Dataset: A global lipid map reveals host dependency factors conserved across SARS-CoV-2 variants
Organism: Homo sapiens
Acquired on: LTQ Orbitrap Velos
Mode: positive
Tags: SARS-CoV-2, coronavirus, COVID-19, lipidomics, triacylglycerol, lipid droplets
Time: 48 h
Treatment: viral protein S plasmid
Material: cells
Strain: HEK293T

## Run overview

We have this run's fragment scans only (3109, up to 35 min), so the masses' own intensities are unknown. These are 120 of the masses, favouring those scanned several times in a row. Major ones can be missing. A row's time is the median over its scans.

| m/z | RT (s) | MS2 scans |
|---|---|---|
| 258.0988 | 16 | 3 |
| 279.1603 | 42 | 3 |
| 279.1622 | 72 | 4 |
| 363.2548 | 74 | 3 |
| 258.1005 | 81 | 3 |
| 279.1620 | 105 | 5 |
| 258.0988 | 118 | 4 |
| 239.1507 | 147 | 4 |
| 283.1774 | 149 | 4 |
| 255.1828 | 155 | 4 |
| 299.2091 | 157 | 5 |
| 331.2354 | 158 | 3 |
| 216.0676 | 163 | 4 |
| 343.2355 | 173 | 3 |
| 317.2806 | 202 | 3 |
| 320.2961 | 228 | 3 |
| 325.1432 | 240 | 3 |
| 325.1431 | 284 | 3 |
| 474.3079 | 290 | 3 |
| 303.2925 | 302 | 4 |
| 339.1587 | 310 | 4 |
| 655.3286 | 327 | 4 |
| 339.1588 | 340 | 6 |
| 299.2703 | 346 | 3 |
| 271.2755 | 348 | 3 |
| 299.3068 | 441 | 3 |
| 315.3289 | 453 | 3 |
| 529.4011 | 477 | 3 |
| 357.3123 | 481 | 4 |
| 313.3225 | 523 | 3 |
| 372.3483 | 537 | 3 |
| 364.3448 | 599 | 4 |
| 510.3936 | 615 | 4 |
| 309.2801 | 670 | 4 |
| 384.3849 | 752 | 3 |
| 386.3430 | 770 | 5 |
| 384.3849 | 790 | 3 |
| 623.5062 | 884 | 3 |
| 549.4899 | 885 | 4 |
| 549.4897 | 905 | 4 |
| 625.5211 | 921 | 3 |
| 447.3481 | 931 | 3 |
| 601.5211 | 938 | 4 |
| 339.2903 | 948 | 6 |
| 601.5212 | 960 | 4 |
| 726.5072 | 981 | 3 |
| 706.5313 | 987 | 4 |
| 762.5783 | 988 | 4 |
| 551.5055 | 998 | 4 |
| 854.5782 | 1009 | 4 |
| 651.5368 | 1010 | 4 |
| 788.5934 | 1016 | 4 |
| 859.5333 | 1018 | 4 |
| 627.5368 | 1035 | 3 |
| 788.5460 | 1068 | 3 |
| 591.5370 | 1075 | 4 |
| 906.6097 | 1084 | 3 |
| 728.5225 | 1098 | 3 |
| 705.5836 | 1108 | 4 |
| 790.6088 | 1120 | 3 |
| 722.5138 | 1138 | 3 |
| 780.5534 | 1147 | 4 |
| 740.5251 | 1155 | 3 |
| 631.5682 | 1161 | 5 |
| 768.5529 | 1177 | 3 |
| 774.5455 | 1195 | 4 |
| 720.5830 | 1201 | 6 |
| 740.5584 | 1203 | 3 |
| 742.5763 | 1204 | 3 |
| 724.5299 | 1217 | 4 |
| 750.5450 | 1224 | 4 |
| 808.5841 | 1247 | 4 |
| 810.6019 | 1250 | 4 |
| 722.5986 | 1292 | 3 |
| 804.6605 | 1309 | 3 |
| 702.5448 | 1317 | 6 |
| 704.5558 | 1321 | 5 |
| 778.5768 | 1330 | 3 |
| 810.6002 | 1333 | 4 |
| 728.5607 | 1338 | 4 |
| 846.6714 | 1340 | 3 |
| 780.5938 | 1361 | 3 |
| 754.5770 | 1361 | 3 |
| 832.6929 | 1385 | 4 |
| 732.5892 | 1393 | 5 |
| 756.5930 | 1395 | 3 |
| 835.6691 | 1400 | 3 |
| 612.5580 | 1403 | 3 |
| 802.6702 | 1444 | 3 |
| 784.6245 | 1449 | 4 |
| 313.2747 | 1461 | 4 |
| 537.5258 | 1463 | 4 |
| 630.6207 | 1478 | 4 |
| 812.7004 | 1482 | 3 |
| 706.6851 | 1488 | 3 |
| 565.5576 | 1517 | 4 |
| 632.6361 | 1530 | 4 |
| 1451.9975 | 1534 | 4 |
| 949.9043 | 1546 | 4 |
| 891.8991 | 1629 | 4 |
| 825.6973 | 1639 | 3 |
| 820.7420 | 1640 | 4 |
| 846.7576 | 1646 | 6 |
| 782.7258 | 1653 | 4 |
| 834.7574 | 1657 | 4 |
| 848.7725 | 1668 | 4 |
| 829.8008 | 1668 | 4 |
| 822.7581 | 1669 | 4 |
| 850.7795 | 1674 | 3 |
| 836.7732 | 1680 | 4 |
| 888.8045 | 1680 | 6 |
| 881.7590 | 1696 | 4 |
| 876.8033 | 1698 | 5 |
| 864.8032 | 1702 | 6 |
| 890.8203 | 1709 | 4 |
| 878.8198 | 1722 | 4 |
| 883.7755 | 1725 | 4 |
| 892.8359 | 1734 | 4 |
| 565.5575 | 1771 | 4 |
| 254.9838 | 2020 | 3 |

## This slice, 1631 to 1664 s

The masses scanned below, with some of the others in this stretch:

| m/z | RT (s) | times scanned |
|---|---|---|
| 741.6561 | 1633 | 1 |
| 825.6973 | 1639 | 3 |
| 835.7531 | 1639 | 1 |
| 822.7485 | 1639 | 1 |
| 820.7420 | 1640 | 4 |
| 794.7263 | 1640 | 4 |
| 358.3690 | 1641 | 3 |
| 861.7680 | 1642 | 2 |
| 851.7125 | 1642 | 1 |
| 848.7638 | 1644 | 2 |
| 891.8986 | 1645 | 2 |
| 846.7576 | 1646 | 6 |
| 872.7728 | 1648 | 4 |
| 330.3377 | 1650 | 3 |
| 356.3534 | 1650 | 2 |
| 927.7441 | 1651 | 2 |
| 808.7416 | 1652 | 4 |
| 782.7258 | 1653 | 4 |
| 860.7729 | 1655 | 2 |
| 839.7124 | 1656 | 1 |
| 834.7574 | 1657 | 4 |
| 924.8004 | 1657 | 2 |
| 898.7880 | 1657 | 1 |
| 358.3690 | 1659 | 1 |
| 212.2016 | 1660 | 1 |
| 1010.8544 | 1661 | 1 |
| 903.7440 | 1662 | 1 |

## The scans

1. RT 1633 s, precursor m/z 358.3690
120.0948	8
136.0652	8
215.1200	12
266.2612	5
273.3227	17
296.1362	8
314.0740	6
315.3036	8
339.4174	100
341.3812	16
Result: Tentative composition C22H48NO2+.

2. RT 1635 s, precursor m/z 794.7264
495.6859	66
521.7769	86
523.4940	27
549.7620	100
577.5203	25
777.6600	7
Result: Tentative composition C49H96NO6+. Much of the strong signal is not assigned to this ion.

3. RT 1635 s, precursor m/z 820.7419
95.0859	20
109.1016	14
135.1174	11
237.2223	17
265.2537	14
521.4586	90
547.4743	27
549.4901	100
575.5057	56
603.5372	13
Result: [M+NH4]+ of TG 48:2, C51H94O6 (rule-based lipid annotation). Sum composition; the individual chains are not resolved.
Peaks: 95.0859 = C7H11+; 109.1016 = C8H13+; 135.1174 = C10H15+; 237.2223 = C16H29O+; 265.2537 = C18H33O+; 521.4586 = C33H61O4+; 547.4743 = C35H63O4+; 549.4901 = C35H65O4+; 575.5057 = C37H67O4+; 603.5372 = C39H71O4+

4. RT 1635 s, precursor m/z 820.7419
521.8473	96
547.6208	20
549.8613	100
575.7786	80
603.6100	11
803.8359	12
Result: Tentative composition C51H98NO6+. Much of the strong signal is not assigned to this ion.

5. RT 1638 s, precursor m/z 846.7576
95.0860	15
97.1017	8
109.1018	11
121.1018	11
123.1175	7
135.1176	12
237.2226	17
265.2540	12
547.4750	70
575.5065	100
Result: Lipid: TG 50:3 (C53H96O6, [M+NH4]+).
Peaks: 95.0860 = C7H11+; 97.1017 = C7H13+; 109.1018 = C8H13+; 121.1018 = C9H13+; 123.1175 = C9H15+; 135.1176 = C10H15+; 237.2226 = C16H29O+; 265.2540 = C18H33O+; 547.4750 = C35H63O4+; 575.5065 = C37H67O4+

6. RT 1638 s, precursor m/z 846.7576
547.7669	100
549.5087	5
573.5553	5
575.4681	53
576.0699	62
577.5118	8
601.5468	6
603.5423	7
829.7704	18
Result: Tentative composition C53H100NO6+. Much of the strong signal is not assigned to this ion.

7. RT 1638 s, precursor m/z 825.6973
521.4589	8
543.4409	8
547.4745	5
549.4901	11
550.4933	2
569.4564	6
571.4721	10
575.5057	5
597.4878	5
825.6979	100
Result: Comes out with scan 3, and the two masses fit one molecule, C51H94O6, as [M+NH4]+ there and [M+Na]+ here. So this ion is probably C51H94NaO6+.
Peaks: 521.4589 = C33H61O4+; 543.4409 = C33H60NaO4+; 547.4745 = C35H63O4+; 549.4901 = C35H65O4+; 569.4564 = C35H62NaO4+; 571.4721 = C35H64NaO4+; 575.5057 = C37H67O4+; 597.4878 = C37H66NaO4+; 825.6979 = precursor

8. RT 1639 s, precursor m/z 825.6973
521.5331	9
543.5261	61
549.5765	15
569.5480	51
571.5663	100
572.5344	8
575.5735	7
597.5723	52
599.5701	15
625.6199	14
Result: Appears at about the same time as scan 3, and the two masses fit one molecule, C51H94O6, as [M+NH4]+ there and [M+Na]+ here. That would make the ion C51H94NaO6+.

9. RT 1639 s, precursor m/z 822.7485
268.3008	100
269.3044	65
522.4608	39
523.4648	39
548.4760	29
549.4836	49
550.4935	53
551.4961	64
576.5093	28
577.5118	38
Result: Tentative composition C51H98NO6+. The selected precursor is its M+2 isotope peak.

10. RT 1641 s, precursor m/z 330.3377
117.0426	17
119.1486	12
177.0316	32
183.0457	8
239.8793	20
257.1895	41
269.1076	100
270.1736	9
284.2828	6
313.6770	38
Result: Tentative composition C20H44NO2+. Much of the strong signal is not assigned to this ion.

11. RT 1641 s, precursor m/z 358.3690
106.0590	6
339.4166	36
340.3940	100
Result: Tentative composition C22H48NO2+. Much of the strong signal is not assigned to this ion.

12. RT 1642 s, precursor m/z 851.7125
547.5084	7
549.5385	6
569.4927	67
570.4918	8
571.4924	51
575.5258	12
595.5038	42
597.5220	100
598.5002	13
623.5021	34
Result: Comes out with scan 5, and together they fit one molecule, C53H96O6, as [M+NH4]+ there and [M+Na]+ here. So this ion is probably C53H96NaO6+.

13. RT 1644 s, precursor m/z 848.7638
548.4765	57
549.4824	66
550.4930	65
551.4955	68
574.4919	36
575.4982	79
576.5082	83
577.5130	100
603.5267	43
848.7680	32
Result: Tentative composition C53H100NO6+. The selected precursor is its M+2 isotope peak.

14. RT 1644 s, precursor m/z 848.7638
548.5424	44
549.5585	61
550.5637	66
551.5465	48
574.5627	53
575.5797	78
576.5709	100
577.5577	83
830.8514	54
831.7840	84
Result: Tentative composition C53H100NO6+. The selected precursor is its M+2 isotope peak.

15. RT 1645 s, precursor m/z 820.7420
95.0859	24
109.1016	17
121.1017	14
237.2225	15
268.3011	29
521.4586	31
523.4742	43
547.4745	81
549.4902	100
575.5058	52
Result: The ion is C51H98NO6+. Estimated probability 1.00. Class: Glycerolipids.
Peaks: 95.0859 = C7H11+; 109.1016 = C8H13+; 121.1017 = C9H13+; 237.2225 = C16H29O+; 268.3011 = C18H38N+; 521.4586 = C33H61O4+; 523.4742 = C33H63O4+; 547.4745 = C35H63O4+; 549.4902 = C35H65O4+; 575.5058 = C37H67O4+

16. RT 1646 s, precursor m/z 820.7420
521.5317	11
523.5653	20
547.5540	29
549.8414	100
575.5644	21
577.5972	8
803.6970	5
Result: Tentative composition C51H98NO6+. Much of the strong signal is not assigned to this ion.

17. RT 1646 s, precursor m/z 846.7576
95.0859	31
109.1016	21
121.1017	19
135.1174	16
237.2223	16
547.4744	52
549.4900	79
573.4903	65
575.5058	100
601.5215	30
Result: triacylglycerol; TG 50:3; C53H96O6; [M+NH4]+.
Peaks: 95.0859 = C7H11+; 109.1016 = C8H13+; 121.1017 = C9H13+; 135.1174 = C10H15+; 237.2223 = C16H29O+; 547.4744 = C35H63O4+; 549.4900 = C35H65O4+; 573.4903 = C37H65O4+; 575.5058 = C37H67O4+; 601.5215 = C39H69O4+

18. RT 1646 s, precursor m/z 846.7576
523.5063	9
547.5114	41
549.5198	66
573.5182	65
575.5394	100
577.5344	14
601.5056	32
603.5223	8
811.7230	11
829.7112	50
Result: Tentative composition C53H100NO6+.

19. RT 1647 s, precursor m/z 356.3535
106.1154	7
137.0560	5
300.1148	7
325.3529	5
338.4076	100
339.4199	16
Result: The ion is C22H46NO2+. Much of the strong signal is not assigned to this ion.

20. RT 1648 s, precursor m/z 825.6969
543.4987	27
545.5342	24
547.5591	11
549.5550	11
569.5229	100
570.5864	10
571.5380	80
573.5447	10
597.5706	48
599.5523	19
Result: This mass peaks at the same time as that of scan 3, and the two masses fit one molecule, C51H94O6, as [M+NH4]+ there and [M+Na]+ here. That would make the ion C51H94NaO6+.

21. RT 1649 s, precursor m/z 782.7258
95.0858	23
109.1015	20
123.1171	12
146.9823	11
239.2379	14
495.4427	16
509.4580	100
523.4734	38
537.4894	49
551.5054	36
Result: Lipid: TG 45:0 (C48H92O6, [M+NH4]+).
Peaks: 95.0858 = C7H11+; 109.1015 = C8H13+; 123.1171 = C9H15+; 239.2379 = C16H31O+; 495.4427 = C31H59O4+; 509.4580 = C32H61O4+; 523.4734 = C33H63O4+; 537.4894 = C34H65O4+; 551.5054 = C35H67O4+

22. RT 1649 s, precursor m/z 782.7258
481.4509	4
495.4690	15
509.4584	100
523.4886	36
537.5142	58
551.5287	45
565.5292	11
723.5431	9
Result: The ion is C48H96NO6+. Estimated probability 0.96.
Peaks: 509.4584 = C32H61O4+

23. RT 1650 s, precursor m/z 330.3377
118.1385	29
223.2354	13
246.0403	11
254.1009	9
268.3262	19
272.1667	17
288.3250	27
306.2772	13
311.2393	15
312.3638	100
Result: Tentative composition C20H44NO2+. Much of the strong signal is not assigned to this ion.

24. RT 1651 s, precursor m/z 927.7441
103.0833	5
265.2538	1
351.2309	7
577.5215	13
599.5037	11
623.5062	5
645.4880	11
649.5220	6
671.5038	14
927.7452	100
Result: Tentative composition C59H100NaO6+.
Peaks: 265.2538 = C18H33O+; 351.2309 = C22H32NaO2+; 577.5215 = C37H69O4+; 599.5037 = C37H68NaO4+; 623.5062 = C41H67O4+; 645.4880 = C41H66NaO4+; 649.5220 = C43H69O4+; 671.5038 = C43H68NaO4+; 927.7452 = precursor

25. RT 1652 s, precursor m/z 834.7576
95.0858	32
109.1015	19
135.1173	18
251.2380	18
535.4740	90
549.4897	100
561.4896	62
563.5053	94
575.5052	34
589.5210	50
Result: triacylglycerol; TG 49:2; C52H96O6; [M+NH4]+. Only the total of carbons and double bonds is known.
Peaks: 95.0858 = C7H11+; 109.1015 = C8H13+; 135.1173 = C10H15+; 251.2380 = C17H31O+; 535.4740 = C34H63O4+; 549.4897 = C35H65O4+; 561.4896 = C36H65O4+; 563.5053 = C36H67O4+; 575.5052 = C37H67O4+; 589.5210 = C38H69O4+

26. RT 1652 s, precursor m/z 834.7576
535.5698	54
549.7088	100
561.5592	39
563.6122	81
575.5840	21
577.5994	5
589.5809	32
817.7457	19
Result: Tentative composition C52H100NO6+.

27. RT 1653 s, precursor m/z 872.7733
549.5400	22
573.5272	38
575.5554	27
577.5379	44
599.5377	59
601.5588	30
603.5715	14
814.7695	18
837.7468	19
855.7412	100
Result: Tentative composition C55H102NO6+.

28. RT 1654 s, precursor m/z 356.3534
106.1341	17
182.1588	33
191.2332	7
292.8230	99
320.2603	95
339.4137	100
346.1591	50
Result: The ion is C22H46NO2+. Much of the strong signal is not assigned to this ion.

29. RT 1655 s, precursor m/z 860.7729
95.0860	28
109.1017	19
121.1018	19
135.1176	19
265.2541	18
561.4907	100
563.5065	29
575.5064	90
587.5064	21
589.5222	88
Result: triacylglycerol; TG 51:3; C54H98O6; [M+NH4]+. Only the total of carbons and double bonds is known.
Peaks: 95.0860 = C7H11+; 109.1017 = C8H13+; 121.1018 = C9H13+; 135.1176 = C10H15+; 265.2541 = C18H33O+; 561.4907 = C36H65O4+; 563.5065 = C36H67O4+; 575.5064 = C37H67O4+; 587.5064 = C38H67O4+; 589.5222 = C38H69O4+

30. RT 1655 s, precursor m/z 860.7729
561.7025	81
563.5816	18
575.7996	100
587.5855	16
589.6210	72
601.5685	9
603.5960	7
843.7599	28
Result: The ion is C54H102NO6+. A better scan would help confirm this.

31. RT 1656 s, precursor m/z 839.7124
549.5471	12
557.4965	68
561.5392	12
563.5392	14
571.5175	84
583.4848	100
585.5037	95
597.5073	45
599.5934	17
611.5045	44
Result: Comes out with scan 25, and together they fit one molecule, C52H96O6, as [M+NH4]+ there and [M+Na]+ here. So this ion is probably C52H96NaO6+.

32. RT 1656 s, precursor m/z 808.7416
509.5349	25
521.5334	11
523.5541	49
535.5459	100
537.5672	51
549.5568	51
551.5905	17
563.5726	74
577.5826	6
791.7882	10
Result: The ion is C50H98NO6+. A better scan would help confirm this.

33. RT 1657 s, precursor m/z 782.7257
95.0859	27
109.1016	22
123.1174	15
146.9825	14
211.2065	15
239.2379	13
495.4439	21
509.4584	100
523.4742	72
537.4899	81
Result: Level 3: TG 45:0 | C48H92O6 | [M+NH4]+. Only the total of carbons and double bonds is known.
Peaks: 95.0859 = C7H11+; 109.1016 = C8H13+; 123.1174 = C9H15+; 211.2065 = C14H27O+; 239.2379 = C16H31O+; 495.4439 = C31H59O4+; 509.4584 = C32H61O4+; 523.4742 = C33H63O4+; 537.4899 = C34H65O4+

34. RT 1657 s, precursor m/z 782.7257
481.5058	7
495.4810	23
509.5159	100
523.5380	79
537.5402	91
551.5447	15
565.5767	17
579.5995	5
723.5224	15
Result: Tentative composition C48H96NO6+. A better scan would help confirm this.

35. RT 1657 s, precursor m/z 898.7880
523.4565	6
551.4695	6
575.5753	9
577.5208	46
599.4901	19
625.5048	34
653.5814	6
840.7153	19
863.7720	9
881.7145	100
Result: Ion C57H104NO6+, likely [M+NH4]+ of C57H100O6; structure open.

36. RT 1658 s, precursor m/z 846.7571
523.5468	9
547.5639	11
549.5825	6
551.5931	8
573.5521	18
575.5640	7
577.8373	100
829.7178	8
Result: Tentative composition C53H100NO6+. Much of the strong signal is not assigned to this ion.

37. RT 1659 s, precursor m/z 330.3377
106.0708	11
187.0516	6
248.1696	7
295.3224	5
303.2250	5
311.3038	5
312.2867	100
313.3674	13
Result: Tentative composition C20H44NO2+. Much of the strong signal is not assigned to this ion.

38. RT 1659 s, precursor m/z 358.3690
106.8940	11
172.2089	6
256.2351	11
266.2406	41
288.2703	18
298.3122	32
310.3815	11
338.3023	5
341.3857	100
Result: The ion is C22H48NO2+.

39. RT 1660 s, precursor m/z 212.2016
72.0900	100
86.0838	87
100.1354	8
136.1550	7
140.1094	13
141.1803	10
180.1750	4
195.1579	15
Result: Tentative composition C13H26NO+. A better scan would help confirm this. Much of the strong signal is not assigned to this ion.

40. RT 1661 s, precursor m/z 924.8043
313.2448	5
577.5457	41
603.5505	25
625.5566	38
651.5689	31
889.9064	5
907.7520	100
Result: Tentative composition C59H106NO6+.

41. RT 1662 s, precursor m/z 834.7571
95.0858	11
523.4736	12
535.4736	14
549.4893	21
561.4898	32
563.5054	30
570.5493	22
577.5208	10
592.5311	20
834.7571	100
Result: The ion is C52H100NO6+. Estimated probability 0.99. Class: Glycerolipids.
Peaks: 95.0858 = C7H11+; 523.4736 = C33H63O4+; 535.4736 = C34H63O4+; 549.4893 = C35H65O4+; 561.4898 = C36H65O4+; 563.5054 = C36H67O4+; 570.5493 = C35H72NO4+; 577.5208 = C37H69O4+; 592.5311 = C37H70NO4+; 834.7571 = precursor

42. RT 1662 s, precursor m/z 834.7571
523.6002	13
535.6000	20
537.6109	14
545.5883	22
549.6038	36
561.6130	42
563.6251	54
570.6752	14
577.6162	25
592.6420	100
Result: Tentative composition C52H100NO6+.

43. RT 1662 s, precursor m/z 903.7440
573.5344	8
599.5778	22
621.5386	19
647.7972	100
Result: The ion is C57H100NaO6+. A better scan would help confirm this.

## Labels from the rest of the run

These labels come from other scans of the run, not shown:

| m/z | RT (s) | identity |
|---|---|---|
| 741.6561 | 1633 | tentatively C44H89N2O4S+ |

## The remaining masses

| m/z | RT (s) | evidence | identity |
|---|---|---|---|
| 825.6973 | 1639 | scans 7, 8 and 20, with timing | probably [M+Na]+ of the molecule that gives 820.7420 (TG 48:2) |
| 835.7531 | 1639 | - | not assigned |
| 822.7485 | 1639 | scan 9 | perhaps an isotope peak of C51H98NO6+ |
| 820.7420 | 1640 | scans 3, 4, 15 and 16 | TG 48:2, C51H94O6 [M+NH4]+ |
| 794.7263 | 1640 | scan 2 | tentatively C49H96NO6+ (the spectrum may be mixed) |
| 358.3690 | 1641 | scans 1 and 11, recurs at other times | tentatively C22H48NO2+ (perhaps background, or a peak's tail) |
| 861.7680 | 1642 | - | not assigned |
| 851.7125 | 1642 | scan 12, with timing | probably [M+Na]+ of the molecule that gives 846.7576 (TG 50:3) |
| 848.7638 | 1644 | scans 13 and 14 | perhaps an isotope peak of C53H100NO6+ |
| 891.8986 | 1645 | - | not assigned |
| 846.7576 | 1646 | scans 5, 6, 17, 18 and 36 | TG 50:3, C53H96O6 [M+NH4]+ |
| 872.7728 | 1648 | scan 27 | tentatively C55H102NO6+ |
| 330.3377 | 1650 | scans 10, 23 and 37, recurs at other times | tentatively C20H44NO2+ (the spectrum may be mixed) (perhaps background, or a peak's tail) |
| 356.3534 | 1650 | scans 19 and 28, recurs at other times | probably C22H46NO2+ (the spectrum may be mixed) (perhaps background, or a peak's tail) |
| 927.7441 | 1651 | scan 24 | tentatively C59H100NaO6+ |
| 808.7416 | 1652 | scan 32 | probably C50H98NO6+ |
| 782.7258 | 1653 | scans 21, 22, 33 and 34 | TG 45:0, C48H92O6 [M+NH4]+ |
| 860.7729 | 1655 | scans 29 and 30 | TG 51:3, C54H98O6 [M+NH4]+ |
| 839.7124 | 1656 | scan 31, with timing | probably [M+Na]+ of the molecule that gives 834.7574 (TG 49:2) |
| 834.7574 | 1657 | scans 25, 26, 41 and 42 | TG 49:2, C52H96O6 [M+NH4]+ |
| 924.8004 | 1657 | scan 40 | tentatively C59H106NO6+ |
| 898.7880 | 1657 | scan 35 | probably C57H100O6 [M+NH4]+ |
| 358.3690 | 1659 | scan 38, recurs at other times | probably C22H48NO2+ (perhaps background, or a peak's tail) |
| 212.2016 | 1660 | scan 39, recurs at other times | tentatively C13H26NO+ (the spectrum may be mixed) (perhaps background, or a peak's tail) |
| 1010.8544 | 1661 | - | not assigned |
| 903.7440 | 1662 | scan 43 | probably C57H100NaO6+ |

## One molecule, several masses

- At 1640 s, 2 masses probably come from one molecule, TG 48:2 (C51H94O6): 820.7420 [M+NH4]+ and 825.6973 [M+Na]+.
- At 1646 s, 2 masses probably come from one molecule, TG 50:3 (C53H96O6): 846.7576 [M+NH4]+ and 851.7125 [M+Na]+.
- At 1657 s, 2 masses probably come from one molecule, TG 49:2 (C52H96O6): 834.7574 [M+NH4]+ and 839.7124 [M+Na]+.